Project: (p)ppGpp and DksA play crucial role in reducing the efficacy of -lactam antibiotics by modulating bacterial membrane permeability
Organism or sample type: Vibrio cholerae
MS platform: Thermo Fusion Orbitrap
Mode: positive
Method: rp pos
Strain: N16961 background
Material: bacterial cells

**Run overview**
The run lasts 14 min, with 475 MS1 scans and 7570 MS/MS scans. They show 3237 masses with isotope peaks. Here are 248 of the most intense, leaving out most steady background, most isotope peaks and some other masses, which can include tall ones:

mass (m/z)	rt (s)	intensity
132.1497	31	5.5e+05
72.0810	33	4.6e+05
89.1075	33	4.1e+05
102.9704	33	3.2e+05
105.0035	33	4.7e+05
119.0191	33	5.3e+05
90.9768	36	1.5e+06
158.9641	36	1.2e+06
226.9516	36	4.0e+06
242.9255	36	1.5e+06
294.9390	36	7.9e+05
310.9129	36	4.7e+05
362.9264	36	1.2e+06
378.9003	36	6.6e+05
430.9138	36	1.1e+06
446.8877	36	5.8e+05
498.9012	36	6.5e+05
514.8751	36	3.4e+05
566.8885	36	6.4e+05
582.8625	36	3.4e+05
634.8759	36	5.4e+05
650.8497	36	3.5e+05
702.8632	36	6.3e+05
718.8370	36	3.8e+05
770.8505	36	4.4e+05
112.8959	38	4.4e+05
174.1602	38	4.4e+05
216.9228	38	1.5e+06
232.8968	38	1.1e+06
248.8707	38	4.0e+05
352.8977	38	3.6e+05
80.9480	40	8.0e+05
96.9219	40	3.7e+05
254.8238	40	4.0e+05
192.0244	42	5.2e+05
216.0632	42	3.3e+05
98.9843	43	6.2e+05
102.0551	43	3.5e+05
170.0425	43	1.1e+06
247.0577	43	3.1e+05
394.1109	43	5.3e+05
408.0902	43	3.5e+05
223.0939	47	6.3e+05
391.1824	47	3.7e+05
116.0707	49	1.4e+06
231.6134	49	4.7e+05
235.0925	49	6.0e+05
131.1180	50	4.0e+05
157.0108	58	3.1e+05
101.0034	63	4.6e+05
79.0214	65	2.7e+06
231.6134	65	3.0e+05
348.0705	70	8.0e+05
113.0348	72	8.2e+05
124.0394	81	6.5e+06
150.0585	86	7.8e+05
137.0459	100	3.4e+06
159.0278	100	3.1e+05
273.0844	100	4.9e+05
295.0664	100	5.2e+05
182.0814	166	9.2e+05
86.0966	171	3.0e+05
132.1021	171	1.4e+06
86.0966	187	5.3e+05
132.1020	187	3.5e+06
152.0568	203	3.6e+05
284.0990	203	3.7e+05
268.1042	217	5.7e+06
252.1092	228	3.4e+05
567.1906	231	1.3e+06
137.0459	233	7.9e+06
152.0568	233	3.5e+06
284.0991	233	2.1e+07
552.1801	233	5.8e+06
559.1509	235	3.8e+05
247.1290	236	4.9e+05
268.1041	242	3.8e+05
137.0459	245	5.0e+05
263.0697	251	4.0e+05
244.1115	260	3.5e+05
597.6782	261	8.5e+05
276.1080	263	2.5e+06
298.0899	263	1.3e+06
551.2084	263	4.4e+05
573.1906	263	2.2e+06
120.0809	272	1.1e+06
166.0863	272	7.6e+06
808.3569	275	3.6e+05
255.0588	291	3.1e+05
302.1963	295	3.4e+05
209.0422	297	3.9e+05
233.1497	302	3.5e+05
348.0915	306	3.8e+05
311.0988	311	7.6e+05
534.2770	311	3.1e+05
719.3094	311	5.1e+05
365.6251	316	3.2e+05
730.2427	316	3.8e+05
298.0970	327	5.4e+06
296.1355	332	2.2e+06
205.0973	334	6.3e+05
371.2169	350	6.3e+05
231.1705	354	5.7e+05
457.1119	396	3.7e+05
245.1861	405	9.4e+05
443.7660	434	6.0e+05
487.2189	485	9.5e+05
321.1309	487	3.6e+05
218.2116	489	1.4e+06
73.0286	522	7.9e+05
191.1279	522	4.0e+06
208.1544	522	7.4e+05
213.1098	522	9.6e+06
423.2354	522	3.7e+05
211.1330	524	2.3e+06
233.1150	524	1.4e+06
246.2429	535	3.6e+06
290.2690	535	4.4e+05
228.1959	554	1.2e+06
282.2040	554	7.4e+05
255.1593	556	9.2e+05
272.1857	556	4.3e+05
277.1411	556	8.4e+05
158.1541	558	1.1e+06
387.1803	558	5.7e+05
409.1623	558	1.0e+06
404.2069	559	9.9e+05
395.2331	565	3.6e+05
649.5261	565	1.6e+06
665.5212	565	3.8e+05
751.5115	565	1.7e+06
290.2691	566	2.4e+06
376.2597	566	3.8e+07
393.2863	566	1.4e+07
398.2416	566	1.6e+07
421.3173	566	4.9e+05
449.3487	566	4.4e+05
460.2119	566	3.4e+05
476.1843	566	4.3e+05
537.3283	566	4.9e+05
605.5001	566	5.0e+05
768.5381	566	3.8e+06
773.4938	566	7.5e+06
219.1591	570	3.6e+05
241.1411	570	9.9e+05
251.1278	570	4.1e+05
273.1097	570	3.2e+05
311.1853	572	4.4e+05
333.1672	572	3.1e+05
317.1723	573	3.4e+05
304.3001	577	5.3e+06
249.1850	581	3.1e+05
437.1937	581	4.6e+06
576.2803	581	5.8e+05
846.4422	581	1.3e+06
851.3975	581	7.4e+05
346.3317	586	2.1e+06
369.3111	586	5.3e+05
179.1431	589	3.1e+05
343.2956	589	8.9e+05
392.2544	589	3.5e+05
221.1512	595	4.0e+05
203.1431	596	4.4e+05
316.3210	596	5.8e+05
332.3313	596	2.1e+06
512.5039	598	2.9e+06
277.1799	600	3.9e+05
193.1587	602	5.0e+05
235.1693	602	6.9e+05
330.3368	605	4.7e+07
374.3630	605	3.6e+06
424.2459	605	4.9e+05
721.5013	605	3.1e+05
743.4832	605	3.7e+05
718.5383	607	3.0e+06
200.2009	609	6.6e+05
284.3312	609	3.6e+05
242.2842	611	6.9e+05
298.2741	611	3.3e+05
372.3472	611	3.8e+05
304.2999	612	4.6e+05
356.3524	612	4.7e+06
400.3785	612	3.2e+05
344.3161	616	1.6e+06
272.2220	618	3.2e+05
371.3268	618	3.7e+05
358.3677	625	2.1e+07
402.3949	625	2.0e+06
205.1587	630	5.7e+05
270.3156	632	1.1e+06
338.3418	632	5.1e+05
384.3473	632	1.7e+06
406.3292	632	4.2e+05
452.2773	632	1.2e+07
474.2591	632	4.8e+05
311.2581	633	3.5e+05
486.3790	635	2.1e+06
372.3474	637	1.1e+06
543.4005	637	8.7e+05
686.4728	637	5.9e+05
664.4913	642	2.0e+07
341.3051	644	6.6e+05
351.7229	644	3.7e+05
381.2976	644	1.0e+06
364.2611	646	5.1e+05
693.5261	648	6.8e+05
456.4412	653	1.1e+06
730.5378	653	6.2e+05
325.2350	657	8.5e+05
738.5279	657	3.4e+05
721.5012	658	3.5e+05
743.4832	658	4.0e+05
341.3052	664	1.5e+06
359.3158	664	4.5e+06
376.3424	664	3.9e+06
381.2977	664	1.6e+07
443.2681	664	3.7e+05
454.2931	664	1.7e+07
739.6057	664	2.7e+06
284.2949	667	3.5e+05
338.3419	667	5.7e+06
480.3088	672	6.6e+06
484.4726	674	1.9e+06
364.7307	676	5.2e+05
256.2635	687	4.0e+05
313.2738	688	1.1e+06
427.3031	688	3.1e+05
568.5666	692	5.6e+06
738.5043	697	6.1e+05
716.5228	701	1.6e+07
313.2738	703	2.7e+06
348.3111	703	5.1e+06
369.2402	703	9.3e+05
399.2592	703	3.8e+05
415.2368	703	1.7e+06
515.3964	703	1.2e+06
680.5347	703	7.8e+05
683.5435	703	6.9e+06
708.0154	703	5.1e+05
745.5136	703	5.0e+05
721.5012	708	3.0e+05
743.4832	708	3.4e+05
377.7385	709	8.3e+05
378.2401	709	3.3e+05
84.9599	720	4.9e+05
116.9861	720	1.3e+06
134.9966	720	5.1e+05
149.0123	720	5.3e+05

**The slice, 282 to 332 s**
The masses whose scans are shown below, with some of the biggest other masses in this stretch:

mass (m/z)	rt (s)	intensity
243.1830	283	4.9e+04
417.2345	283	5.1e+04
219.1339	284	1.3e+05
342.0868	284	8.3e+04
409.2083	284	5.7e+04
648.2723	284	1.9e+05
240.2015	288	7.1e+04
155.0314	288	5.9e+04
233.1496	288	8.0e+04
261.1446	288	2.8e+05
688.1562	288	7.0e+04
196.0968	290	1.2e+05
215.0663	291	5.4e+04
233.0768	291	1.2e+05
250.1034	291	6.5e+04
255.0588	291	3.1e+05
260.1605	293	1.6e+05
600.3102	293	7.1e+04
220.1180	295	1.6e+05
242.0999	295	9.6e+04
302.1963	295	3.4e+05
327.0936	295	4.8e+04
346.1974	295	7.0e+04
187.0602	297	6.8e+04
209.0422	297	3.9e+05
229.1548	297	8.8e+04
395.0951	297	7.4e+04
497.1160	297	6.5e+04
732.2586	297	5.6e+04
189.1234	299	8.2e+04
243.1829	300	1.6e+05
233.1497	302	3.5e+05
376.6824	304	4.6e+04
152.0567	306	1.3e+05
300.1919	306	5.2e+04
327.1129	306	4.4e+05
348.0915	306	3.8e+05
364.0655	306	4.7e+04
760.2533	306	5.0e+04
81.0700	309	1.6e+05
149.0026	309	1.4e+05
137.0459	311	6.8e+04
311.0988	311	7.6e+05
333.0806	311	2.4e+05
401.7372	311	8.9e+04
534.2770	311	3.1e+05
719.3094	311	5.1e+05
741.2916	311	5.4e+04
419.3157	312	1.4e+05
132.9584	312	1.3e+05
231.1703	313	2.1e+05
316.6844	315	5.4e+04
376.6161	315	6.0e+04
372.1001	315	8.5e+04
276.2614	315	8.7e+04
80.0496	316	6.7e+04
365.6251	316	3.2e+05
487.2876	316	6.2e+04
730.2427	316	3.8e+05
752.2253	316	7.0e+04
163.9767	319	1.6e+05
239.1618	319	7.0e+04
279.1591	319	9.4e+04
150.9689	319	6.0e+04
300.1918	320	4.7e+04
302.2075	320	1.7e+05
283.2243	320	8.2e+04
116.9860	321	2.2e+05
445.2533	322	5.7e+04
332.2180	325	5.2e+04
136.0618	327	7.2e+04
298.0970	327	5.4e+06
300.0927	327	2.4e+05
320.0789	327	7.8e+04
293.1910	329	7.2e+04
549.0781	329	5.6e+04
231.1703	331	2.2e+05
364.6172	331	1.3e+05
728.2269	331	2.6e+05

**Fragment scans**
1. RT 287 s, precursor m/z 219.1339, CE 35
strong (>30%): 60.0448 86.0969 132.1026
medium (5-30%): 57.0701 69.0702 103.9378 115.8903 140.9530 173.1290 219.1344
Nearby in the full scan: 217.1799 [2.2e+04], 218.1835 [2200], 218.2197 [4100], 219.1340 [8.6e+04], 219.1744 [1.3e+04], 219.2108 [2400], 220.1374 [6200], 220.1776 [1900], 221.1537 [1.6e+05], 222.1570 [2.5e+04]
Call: Ion formula C9H19N2O4+; adduct and structure open.
Peak formulas, by exact mass:
  m/z 57.0701 C4H9+
  m/z 60.0448 C2H6NO+
  m/z 69.0702 C5H9+
  m/z 86.0969 C5H12N+
  m/z 132.1026 C6H14NO2+ (loss of C3H5NO2)
  m/z 173.1290 C8H17N2O2+ (loss of CH2O2)
  m/z 219.1344 precursor

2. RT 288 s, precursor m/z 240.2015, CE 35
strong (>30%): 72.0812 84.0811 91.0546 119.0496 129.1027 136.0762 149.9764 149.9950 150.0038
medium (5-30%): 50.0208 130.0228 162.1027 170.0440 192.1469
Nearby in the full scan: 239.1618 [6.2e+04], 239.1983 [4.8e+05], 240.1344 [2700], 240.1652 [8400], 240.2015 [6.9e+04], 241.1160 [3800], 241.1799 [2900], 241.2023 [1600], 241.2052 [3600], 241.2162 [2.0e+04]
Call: No formula scored well. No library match.

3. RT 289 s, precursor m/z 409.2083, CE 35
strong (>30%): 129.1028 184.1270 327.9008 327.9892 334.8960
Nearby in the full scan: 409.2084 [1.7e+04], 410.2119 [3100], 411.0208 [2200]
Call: Ion formula C19H29N4O6+; adduct and structure open. This scan alone may not settle the call. Some main peaks are unassigned, so the spectrum may be mixed.

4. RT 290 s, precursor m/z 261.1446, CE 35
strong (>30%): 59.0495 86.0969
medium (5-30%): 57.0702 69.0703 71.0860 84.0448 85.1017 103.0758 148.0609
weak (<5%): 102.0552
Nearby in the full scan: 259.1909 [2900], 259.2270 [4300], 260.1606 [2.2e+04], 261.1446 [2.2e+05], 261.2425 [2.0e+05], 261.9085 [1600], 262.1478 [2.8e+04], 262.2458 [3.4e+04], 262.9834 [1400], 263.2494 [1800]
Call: Ion formula C11H21N2O5+; adduct and structure open.
Peak formulas, by exact mass:
  m/z 57.0702 C4H9+
  m/z 59.0495 C3H7O+
  m/z 69.0703 C5H9+
  m/z 71.0860 C5H11+
  m/z 84.0448 C4H6NO+
  m/z 85.1017 C6H13+
  m/z 86.0969 C5H12N+
  m/z 103.0758 C5H11O2+
  m/z 148.0609 C5H10NO4+

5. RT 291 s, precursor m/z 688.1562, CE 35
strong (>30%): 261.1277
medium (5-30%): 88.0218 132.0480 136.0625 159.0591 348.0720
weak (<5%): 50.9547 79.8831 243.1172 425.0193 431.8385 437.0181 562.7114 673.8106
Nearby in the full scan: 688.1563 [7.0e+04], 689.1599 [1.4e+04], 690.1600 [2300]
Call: [M+H]+ of C21H35N7O13P2S: 3'-Dephosphocoenzyme A, CC(C)(COP(=O)(O)OP(=O)(O)OCC1OC(n2cnc3c(N)ncnc32)C(O)C1O)C(O)C(=O)NCCC(=O)NCCS.
Peak formulas, by exact mass:
  m/z 88.0218 C3H6NS+
  m/z 132.0480 C5H10NOS+ (*CCC(=O)NCCS)
  m/z 136.0625 C5H6N5+ protonated adenine
  m/z 159.0591 C6H11N2OS+
Chance of each structure for C21H35N7O13P2S [M+H]+:
  3'-Dephosphocoenzyme A, CC(C)(COP(=O)(O)OP(=O)(O)OCC1OC(n2cnc3c(N)ncnc32)C(O)C1O)C(O)C(=O)NCCC(=O)NCCS, p=0.96
  not listed, p=0.04

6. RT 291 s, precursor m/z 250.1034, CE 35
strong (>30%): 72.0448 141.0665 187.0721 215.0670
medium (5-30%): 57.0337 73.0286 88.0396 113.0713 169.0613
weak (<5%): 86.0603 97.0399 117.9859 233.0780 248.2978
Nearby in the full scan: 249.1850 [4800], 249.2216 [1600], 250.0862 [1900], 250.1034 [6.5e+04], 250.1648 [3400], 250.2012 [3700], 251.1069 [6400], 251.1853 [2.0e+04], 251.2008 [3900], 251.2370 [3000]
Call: Tentatively CC(NC(=O)C(=O)NC(C)C(=O)O)C(=O)O (C8H12N2O6, [M+NH4]+). Class: Carboxylic acids and derivatives.
Peak formulas, by exact mass:
  m/z 57.0337 C3H5O+
  m/z 72.0448 C3H6NO+
  m/z 73.0286 C3H5O2+
  m/z 86.0603 C4H8NO+
  m/z 88.0396 C3H6NO2+
  m/z 97.0399 C4H5N2O+
  m/z 113.0713 C5H9N2O+
  m/z 141.0665 C6H9N2O2+
  m/z 169.0613 C7H9N2O3+
  m/z 187.0721 C7H11N2O4+ (loss of CH5NO2)
  m/z 215.0670 C8H11N2O5+ (loss of H2O + NH3)
  m/z 233.0780 C8H13N2O6+ (loss of NH3)
Chance of each structure for C8H12N2O6 [M+NH4]+:
  CC(NC(=O)C(=O)NC(C)C(=O)O)C(=O)O, p=0.64
  not listed, p=0.36

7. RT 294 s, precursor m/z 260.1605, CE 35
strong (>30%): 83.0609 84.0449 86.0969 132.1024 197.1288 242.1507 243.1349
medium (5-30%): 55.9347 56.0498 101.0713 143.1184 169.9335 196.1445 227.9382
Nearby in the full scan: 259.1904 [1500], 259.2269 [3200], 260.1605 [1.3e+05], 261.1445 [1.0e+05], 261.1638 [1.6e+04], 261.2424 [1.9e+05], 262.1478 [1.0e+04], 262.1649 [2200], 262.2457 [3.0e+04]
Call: C11H22N3O4+; most likely C11H21N3O4 as [M+H]+. No structure assigned.
Peak formulas, by exact mass:
  m/z 56.0498 C3H6N+
  m/z 83.0609 C4H7N2+
  m/z 84.0449 C4H6NO+
  m/z 86.0969 C5H12N+
  m/z 101.0713 C4H9N2O+
  m/z 132.1024 C6H14NO2+
  m/z 143.1184 C7H15N2O+
  m/z 196.1445 C10H18N3O+ (loss of CH2O2 + H2O)
  m/z 197.1288 C10H17N2O2+ (loss of CH5NO2)
  m/z 242.1507 C11H20N3O3+ (loss of H2O)
  m/z 243.1349 C11H19N2O4+ (loss of NH3)
Chance of each structure for C11H21N3O4 [M+H]+:
  Gln-Ile, CCC(C)C(NC(=O)C(N)CCC(N)=O)C(=O)O, p=0.10
  Gln-Leu, CC(C)CC(NC(=O)C(N)CCC(N)=O)C(=O)O, p=0.06
  not listed, p=0.84

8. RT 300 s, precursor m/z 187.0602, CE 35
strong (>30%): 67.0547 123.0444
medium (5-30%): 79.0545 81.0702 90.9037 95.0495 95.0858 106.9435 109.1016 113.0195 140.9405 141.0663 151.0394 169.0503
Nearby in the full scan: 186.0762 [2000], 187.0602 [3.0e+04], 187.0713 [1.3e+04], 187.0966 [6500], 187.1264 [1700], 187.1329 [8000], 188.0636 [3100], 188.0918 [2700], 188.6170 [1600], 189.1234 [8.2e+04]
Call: C8H11O5+; most likely C8H10O5 as [M+H]+. No structure assigned.
Peak formulas, by exact mass:
  m/z 67.0547 C5H7+
  m/z 79.0545 C6H7+
  m/z 81.0702 C6H9+
  m/z 95.0495 C6H7O+ (loss of C2H4O4)
  m/z 123.0444 C7H7O2+ (loss of CH2O2 + H2O)
  m/z 151.0394 C8H7O3+ (loss of 2 H2O)
  m/z 169.0503 C8H9O4+ (loss of H2O)
Chance of each structure for C8H10O5 [M+H]+:
  Endothall, O=C(O)C1C2CCC(O2)C1C(=O)O, p=0.35
  2-hydroxy-3-(2-methylidenecyclopropyl)butanedioic acid, C=C1CC1C(C(=O)O)C(O)C(=O)O, p=0.05
  3-(2-hydroxy-4-methyl-5-oxo-2H-furan-3-yl)propanoic acid, CC1=C(CCC(=O)O)C(O)OC1=O, p=0.04
  not listed, p=0.56

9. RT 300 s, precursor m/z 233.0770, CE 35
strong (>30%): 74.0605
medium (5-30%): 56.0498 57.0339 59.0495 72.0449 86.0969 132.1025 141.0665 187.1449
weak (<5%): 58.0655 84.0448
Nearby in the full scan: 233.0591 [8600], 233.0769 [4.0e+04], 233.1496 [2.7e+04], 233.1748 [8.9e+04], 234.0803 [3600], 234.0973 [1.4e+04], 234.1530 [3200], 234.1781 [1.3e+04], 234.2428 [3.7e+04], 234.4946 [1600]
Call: Elutes with scan 6, and together they fit one molecule, C8H12N2O6, as [M+NH4]+ there and [M+H]+ here. That would make the ion C8H13N2O6+.
Peak formulas, by exact mass:
  m/z 56.0498 C3H6N+
  m/z 57.0339 C3H5O+
  m/z 59.0495 C3H7O+
  m/z 72.0449 C3H6NO+
  m/z 74.0605 C3H8NO+
  m/z 84.0448 C4H6NO+
  m/z 86.0969 C5H12N+
  m/z 141.0665 C6H9N2O2+ (loss of C2H4O4)
Chance of each structure for C8H12N2O6 [M+H]+:
  CC(NC(=O)C(=O)NC(C)C(=O)O)C(=O)O, p=0.17
  not listed, p=0.83

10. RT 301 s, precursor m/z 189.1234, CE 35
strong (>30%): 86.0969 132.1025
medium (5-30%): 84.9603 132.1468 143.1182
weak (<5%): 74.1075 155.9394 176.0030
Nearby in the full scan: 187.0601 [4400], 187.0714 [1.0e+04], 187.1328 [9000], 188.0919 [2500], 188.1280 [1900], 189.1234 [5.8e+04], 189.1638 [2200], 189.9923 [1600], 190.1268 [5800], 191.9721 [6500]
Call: C8H17N2O3+; most likely C8H16N2O3 as [M+H]+. No structure assigned.
Peak formulas, by exact mass:
  m/z 86.0969 C5H12N+
  m/z 132.1025 C6H14NO2+ (loss of C2H3NO)
  m/z 143.1182 C7H15N2O+ (loss of CH2O2)
Chance of each structure for C8H16N2O3 [M+H]+:
  Gly-Ile, CCC(C)C(NC(=O)CN)C(=O)O, p=0.15
  Gly-Leu, CC(C)CC(NC(=O)CN)C(=O)O, p=0.12
  not listed, p=0.73

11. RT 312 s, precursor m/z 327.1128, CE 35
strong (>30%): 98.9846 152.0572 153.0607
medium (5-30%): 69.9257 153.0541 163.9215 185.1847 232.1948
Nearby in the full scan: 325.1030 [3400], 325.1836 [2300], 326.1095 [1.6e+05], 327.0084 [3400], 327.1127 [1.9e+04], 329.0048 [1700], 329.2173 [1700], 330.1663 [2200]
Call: Ion formula probably C12H16N5O6+. What was isolated is the M+1 isotope of that ion.

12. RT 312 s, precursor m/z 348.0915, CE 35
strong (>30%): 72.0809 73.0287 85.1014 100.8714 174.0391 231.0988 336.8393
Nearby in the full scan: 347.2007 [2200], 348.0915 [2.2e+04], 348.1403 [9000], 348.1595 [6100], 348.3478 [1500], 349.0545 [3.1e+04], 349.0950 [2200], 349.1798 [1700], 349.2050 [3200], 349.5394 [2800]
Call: Ion formula probably C12H15N5NaO6+. This ion alone may not settle the call.
Peak formulas, by exact mass:
  m/z 72.0809 C4H10N+
  m/z 73.0287 C3H5O2+
  m/z 85.1014 C6H13+
  m/z 231.0988 C9H15N2O5+

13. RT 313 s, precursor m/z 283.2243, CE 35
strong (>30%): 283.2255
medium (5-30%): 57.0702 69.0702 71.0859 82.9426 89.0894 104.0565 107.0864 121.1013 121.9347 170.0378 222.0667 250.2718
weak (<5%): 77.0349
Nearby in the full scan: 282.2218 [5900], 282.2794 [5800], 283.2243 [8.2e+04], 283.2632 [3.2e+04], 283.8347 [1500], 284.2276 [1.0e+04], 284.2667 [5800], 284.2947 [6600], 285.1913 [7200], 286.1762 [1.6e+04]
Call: Ion formula C15H32NaO3+; adduct and structure open. This ion alone may not settle the call.

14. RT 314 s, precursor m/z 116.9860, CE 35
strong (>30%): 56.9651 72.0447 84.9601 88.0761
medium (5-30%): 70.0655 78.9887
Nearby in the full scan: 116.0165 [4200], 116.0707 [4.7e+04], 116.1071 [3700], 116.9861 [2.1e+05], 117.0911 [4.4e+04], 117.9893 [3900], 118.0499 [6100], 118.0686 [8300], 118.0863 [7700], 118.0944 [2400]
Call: Reads as inorganic or metal-containing ion. This scan alone may not settle the call.

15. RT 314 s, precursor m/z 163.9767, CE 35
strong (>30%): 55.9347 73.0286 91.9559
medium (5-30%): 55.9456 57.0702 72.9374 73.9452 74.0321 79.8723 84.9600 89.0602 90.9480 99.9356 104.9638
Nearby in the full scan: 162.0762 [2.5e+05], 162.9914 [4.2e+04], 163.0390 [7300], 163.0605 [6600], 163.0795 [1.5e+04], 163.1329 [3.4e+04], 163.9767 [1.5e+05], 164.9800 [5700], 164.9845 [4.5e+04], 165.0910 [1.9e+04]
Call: Reads as inorganic or metal-containing ion.

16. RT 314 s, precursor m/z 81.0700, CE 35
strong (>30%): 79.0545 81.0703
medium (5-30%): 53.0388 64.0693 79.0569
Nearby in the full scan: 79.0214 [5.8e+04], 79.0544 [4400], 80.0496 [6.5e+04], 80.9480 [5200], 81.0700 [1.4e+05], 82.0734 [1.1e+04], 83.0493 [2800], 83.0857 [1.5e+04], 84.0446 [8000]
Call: Ion formula C6H9+; adduct and structure open. May be an in-source fragment.

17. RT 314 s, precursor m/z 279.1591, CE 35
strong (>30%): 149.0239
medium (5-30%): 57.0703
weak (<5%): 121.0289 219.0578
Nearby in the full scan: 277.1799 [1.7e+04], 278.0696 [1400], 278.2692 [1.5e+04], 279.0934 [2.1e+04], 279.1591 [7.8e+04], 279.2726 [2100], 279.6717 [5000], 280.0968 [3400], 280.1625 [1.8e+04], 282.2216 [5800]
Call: [M+H]+ of C16H22O4; probably Dibutyl phthalate, CCCCOC(=O)c1ccccc1C(=O)OCCCC or a near isomer.
Peak formulas, by exact mass:
  m/z 57.0703 C4H9+
  m/z 149.0239 C8H5O3+

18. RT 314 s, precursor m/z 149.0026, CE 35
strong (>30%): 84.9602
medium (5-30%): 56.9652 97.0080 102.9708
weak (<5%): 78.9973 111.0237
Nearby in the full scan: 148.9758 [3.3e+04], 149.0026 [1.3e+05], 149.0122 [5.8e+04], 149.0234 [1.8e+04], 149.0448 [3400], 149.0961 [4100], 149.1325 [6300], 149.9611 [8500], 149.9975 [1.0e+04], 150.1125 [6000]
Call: Likely calcium adduct ion: CaC5H5N2O+.

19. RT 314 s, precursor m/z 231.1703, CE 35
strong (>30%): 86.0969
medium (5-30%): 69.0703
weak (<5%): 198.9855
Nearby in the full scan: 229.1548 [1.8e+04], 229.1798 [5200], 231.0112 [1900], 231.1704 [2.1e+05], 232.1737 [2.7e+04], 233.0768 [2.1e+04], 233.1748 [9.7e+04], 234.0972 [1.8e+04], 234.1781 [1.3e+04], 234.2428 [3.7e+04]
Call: Tentatively H-Ile-Val-OH, CCC(C)C(N)C(=O)NC(C(=O)O)C(C)C or a related isomer (C11H22N2O3, [M+H]+).
Peak formulas, by exact mass:
  m/z 69.0703 C5H9+
  m/z 86.0969 C5H12N+

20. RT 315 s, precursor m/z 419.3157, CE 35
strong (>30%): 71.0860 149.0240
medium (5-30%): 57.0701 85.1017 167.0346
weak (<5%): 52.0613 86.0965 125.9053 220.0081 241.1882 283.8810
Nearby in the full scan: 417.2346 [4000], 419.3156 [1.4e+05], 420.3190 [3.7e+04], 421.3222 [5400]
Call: Ranked ion formulas (unconfirmed): C26H43O4+ 0.86. The first would be C26H42O4 as [M+H]+. Assuming C26H43O4+: assigned ions: 167.0346 C8H7O4+, 149.0240 C8H5O3+, 85.1017 C6H13+, 71.0860 C5H11+, 57.0701 C4H9+. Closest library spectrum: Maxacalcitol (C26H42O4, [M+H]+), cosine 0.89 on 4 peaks; too weak to name it.

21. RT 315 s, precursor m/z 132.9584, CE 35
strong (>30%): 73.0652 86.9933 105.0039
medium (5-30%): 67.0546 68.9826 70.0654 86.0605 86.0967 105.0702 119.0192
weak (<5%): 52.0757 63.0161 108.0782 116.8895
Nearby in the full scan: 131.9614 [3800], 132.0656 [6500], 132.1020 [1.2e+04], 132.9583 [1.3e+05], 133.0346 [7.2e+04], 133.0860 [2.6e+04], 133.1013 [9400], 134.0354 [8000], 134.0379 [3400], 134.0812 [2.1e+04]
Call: No formula scored well. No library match.

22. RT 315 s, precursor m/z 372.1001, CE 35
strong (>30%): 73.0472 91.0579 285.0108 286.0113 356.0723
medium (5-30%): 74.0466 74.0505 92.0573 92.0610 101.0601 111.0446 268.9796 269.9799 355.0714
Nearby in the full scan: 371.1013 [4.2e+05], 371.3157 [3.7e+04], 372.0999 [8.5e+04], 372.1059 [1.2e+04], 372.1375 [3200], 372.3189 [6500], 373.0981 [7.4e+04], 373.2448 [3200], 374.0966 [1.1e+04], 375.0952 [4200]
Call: By mass alone: 111.0446 C6H7O2+, 101.0601 C5H9O2+. No formula scored well. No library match.

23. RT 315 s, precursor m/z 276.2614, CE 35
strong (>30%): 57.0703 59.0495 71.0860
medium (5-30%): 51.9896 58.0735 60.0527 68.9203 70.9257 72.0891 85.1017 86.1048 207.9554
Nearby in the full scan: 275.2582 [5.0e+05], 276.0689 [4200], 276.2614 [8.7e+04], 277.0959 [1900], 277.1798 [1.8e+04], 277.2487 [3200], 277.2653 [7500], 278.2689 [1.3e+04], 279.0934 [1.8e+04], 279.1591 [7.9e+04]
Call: C16H35O3+; most likely C16H34O3 as [M+H]+. No structure assigned. What was isolated is the M+1 isotope of that ion.

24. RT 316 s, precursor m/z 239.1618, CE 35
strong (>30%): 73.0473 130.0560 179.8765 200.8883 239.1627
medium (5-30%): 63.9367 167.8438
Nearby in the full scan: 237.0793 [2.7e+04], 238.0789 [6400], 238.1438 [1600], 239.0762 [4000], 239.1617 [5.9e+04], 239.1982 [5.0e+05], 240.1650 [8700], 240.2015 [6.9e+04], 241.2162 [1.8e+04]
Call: Reads as siloxane background ion. This scan alone may not settle the call. The spectrum may be mixed.

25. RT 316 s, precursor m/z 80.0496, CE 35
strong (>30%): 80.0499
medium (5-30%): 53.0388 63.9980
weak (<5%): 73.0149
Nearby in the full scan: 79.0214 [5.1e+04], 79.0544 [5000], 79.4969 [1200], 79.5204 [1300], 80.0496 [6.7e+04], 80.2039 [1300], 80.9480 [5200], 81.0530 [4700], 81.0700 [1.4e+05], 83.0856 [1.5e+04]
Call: Ion formula probably C5H6N+.

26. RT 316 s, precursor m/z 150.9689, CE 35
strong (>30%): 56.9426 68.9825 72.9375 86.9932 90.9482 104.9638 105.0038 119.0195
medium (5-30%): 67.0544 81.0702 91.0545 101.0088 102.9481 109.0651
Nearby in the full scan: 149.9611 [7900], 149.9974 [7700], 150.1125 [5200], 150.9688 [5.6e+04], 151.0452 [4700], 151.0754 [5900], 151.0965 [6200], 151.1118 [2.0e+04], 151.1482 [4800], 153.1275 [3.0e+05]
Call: Likely iron adduct ion: FeC2H7O4+.

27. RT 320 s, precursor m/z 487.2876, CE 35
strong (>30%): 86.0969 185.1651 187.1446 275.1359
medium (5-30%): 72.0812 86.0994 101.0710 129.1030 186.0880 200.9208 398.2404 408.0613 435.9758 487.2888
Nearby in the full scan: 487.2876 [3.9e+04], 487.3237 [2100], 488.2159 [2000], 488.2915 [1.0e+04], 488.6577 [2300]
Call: C21H39N6O7+; most likely C21H38N6O7 as [M+H]+. No structure assigned. Class: Polypeptides. This scan alone may not settle the call.
Peak formulas, by exact mass:
  m/z 72.0812 C4H10N+
  m/z 86.0969 C5H12N+
  m/z 101.0710 C4H9N2O+
  m/z 129.1030 C6H13N2O+
  m/z 185.1651 C10H21N2O+
  m/z 186.0880 C7H12N3O3+
  m/z 187.1446 C9H19N2O2+
  m/z 275.1359 C10H19N4O5+
  m/z 398.2404 C18H32N5O5+ (loss of C3H7NO2)
  m/z 487.2888 precursor

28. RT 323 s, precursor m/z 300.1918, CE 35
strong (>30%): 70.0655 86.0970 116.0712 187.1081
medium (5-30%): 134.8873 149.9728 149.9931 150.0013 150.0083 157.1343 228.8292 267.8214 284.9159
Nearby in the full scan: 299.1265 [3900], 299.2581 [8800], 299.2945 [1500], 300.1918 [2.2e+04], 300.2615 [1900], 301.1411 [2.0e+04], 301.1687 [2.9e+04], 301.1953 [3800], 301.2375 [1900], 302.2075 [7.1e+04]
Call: Ion formula probably C14H26N3O4+. This spectrum alone may not be enough to confirm it.
Peak formulas, by exact mass:
  m/z 70.0655 C4H8N+
  m/z 86.0970 C5H12N+
  m/z 116.0712 C5H10NO2+
  m/z 157.1343 C8H17N2O+
  m/z 187.1081 C8H15N2O3+

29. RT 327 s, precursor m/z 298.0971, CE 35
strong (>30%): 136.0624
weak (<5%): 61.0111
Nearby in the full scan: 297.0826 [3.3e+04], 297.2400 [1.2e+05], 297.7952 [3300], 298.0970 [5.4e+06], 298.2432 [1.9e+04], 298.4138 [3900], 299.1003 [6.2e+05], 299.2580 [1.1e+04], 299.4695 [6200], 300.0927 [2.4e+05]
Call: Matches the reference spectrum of 5'-methylthioadenosine. Formula C11H15N5O3S, ion [M+H]+, structure CSCC1OC(n2cnc3c(N)ncnc32)C(O)C1O.
Peak formulas, by exact mass:
  m/z 61.0111 C2H5S+
  m/z 136.0624 C5H6N5+ protonated adenine

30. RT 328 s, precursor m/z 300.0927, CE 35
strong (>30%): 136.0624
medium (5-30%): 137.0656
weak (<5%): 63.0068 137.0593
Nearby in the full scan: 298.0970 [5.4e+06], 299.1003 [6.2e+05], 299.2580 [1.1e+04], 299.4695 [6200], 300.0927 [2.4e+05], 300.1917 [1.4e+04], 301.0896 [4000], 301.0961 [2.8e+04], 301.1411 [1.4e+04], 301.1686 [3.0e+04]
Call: Ion formula probably C11H16N5O3S+. What was isolated is the M+2 isotope of that ion.

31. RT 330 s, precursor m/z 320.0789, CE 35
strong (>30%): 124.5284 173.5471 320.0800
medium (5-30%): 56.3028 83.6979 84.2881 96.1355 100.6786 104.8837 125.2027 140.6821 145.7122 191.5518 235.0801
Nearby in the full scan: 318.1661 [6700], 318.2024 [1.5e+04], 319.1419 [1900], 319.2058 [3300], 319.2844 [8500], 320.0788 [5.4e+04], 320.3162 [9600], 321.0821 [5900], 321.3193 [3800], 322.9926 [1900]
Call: Comes out with scan 29, and together they fit one molecule, C11H15N5O3S, as [M+H]+ there and [M+Na]+ here. That would make the ion C11H15N5NaO3S+.

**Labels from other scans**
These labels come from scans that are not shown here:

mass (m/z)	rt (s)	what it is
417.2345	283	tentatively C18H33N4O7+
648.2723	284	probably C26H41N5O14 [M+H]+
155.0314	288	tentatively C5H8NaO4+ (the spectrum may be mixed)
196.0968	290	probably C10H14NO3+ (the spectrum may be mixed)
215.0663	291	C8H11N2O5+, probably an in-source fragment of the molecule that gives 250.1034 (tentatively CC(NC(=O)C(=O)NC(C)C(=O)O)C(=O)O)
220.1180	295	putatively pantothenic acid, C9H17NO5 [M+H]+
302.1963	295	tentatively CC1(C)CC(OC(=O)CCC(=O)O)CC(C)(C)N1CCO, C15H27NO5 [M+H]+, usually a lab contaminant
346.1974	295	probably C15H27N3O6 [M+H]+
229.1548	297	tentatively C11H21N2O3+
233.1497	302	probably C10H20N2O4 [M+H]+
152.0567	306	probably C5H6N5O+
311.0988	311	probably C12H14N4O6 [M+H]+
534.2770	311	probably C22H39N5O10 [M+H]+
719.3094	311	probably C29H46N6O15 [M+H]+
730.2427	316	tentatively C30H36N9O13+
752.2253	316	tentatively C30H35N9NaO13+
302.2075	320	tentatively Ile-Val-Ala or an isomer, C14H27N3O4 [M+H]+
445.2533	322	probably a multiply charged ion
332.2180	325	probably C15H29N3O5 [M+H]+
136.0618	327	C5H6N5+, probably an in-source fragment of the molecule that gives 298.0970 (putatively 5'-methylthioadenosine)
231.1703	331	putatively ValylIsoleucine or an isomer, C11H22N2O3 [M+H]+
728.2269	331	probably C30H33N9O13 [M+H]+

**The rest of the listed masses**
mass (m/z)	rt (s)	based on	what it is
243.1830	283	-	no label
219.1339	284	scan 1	C9H19N2O4+
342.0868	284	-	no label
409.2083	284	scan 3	probably C19H29N4O6+ (the spectrum may be mixed)
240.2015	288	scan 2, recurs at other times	no label (perhaps background, or a peak's tail)
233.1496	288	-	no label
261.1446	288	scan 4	C11H21N2O5+
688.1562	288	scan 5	3'-Dephosphocoenzyme A, C21H35N7O13P2S [M+H]+
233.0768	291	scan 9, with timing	probably [M+H]+ of the molecule that gives 250.1034 (tentatively CC(NC(=O)C(=O)NC(C)C(=O)O)C(=O)O)
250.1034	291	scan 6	tentatively CC(NC(=O)C(=O)NC(C)C(=O)O)C(=O)O, C8H12N2O6 [M+NH4]+
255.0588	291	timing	probably [M+Na]+ of the molecule that gives 250.1034 (tentatively CC(NC(=O)C(=O)NC(C)C(=O)O)C(=O)O)
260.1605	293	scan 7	probably C11H21N3O4 [M+H]+
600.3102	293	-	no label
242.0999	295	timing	probably [M+Na]+ of the molecule that gives 220.1180 (putatively pantothenic acid)
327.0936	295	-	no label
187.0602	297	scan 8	probably C8H10O5 [M+H]+
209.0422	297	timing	probably [M+Na]+ of the molecule that gives 187.0602 (C8H10O5)
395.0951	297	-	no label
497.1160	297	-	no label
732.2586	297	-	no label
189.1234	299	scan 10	probably C8H16N2O3 [M+H]+
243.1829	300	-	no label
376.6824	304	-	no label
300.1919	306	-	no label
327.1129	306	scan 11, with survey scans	probably an isotope peak of 326.1097
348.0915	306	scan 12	tentatively C12H15N5NaO6+
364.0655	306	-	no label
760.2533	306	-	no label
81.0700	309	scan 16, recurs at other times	probably C6H9+ (perhaps background, or a peak's tail)
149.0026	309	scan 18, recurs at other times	probably a calcium adduct ion (perhaps background, or a peak's tail)
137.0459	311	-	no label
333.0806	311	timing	probably [M+Na]+ of the molecule that gives 311.0988 (C12H14N4O6)
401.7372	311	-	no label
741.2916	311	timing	probably [M+Na]+ of the molecule that gives 719.3094 (C29H46N6O15)
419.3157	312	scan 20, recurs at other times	no label (perhaps background, or a peak's tail)
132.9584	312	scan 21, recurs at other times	no label (perhaps background, or a peak's tail)
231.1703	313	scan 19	tentatively H-Ile-Val-OH or an isomer, C11H22N2O3 [M+H]+
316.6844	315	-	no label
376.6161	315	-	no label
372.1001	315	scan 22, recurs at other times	no label (perhaps background, or a peak's tail)
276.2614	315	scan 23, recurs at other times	perhaps an isotope peak of C16H35O3+ (perhaps background, or a peak's tail)
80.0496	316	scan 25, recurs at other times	tentatively C5H6N+ (perhaps background, or a peak's tail)
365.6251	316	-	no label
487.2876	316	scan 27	probably C21H38N6O7 [M+H]+
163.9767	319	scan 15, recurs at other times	probably an inorganic or metal-containing ion (perhaps background, or a peak's tail)
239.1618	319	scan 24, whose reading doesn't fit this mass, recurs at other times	no label (perhaps background, or a peak's tail)
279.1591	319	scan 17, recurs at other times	likely Dibutyl phthalate or an isomer, C16H22O4 [M+H]+, usually a lab contaminant (perhaps background, or a peak's tail)
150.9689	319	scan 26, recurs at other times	probably an iron adduct ion (perhaps background, or a peak's tail)
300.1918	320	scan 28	tentatively C14H26N3O4+
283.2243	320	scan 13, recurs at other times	probably C15H32NaO3+ (perhaps background, or a peak's tail)
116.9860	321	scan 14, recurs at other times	probably an inorganic or metal-containing ion (perhaps background, or a peak's tail)
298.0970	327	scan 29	putatively 5'-methylthioadenosine, C11H15N5O3S [M+H]+
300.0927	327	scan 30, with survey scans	probably an isotope peak of 298.0970
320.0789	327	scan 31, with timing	probably [M+Na]+ of the molecule that gives 298.0970 (putatively 5'-methylthioadenosine)
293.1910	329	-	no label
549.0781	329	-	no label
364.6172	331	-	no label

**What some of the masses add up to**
- At 291 s, 4 masses probably come from one molecule, tentatively CC(NC(=O)C(=O)NC(C)C(=O)O)C(=O)O (C8H12N2O6): 250.1034 [M+NH4]+, 233.0768 [M+H]+, 255.0588 [M+Na]+ and 215.0663 fragment.
- At 295 s, 2 masses probably come from one molecule, putatively pantothenic acid (C9H17NO5): 220.1180 [M+H]+ and 242.0999 [M+Na]+.
- At 297 s, 2 masses probably come from one molecule, C8H10O5: 187.0602 [M+H]+ and 209.0422 [M+Na]+.
- At 311 s, 2 masses probably come from one molecule, C12H14N4O6: 311.0988 [M+H]+ and 333.0806 [M+Na]+.
- At 311 s, 2 masses probably come from one molecule, C29H46N6O15: 719.3094 [M+H]+ and 741.2916 [M+Na]+.
- At 327 s, 3 masses probably come from one molecule, putatively 5'-methylthioadenosine (C11H15N5O3S): 298.0970 [M+H]+, 320.0789 [M+Na]+ and 136.0618 fragment.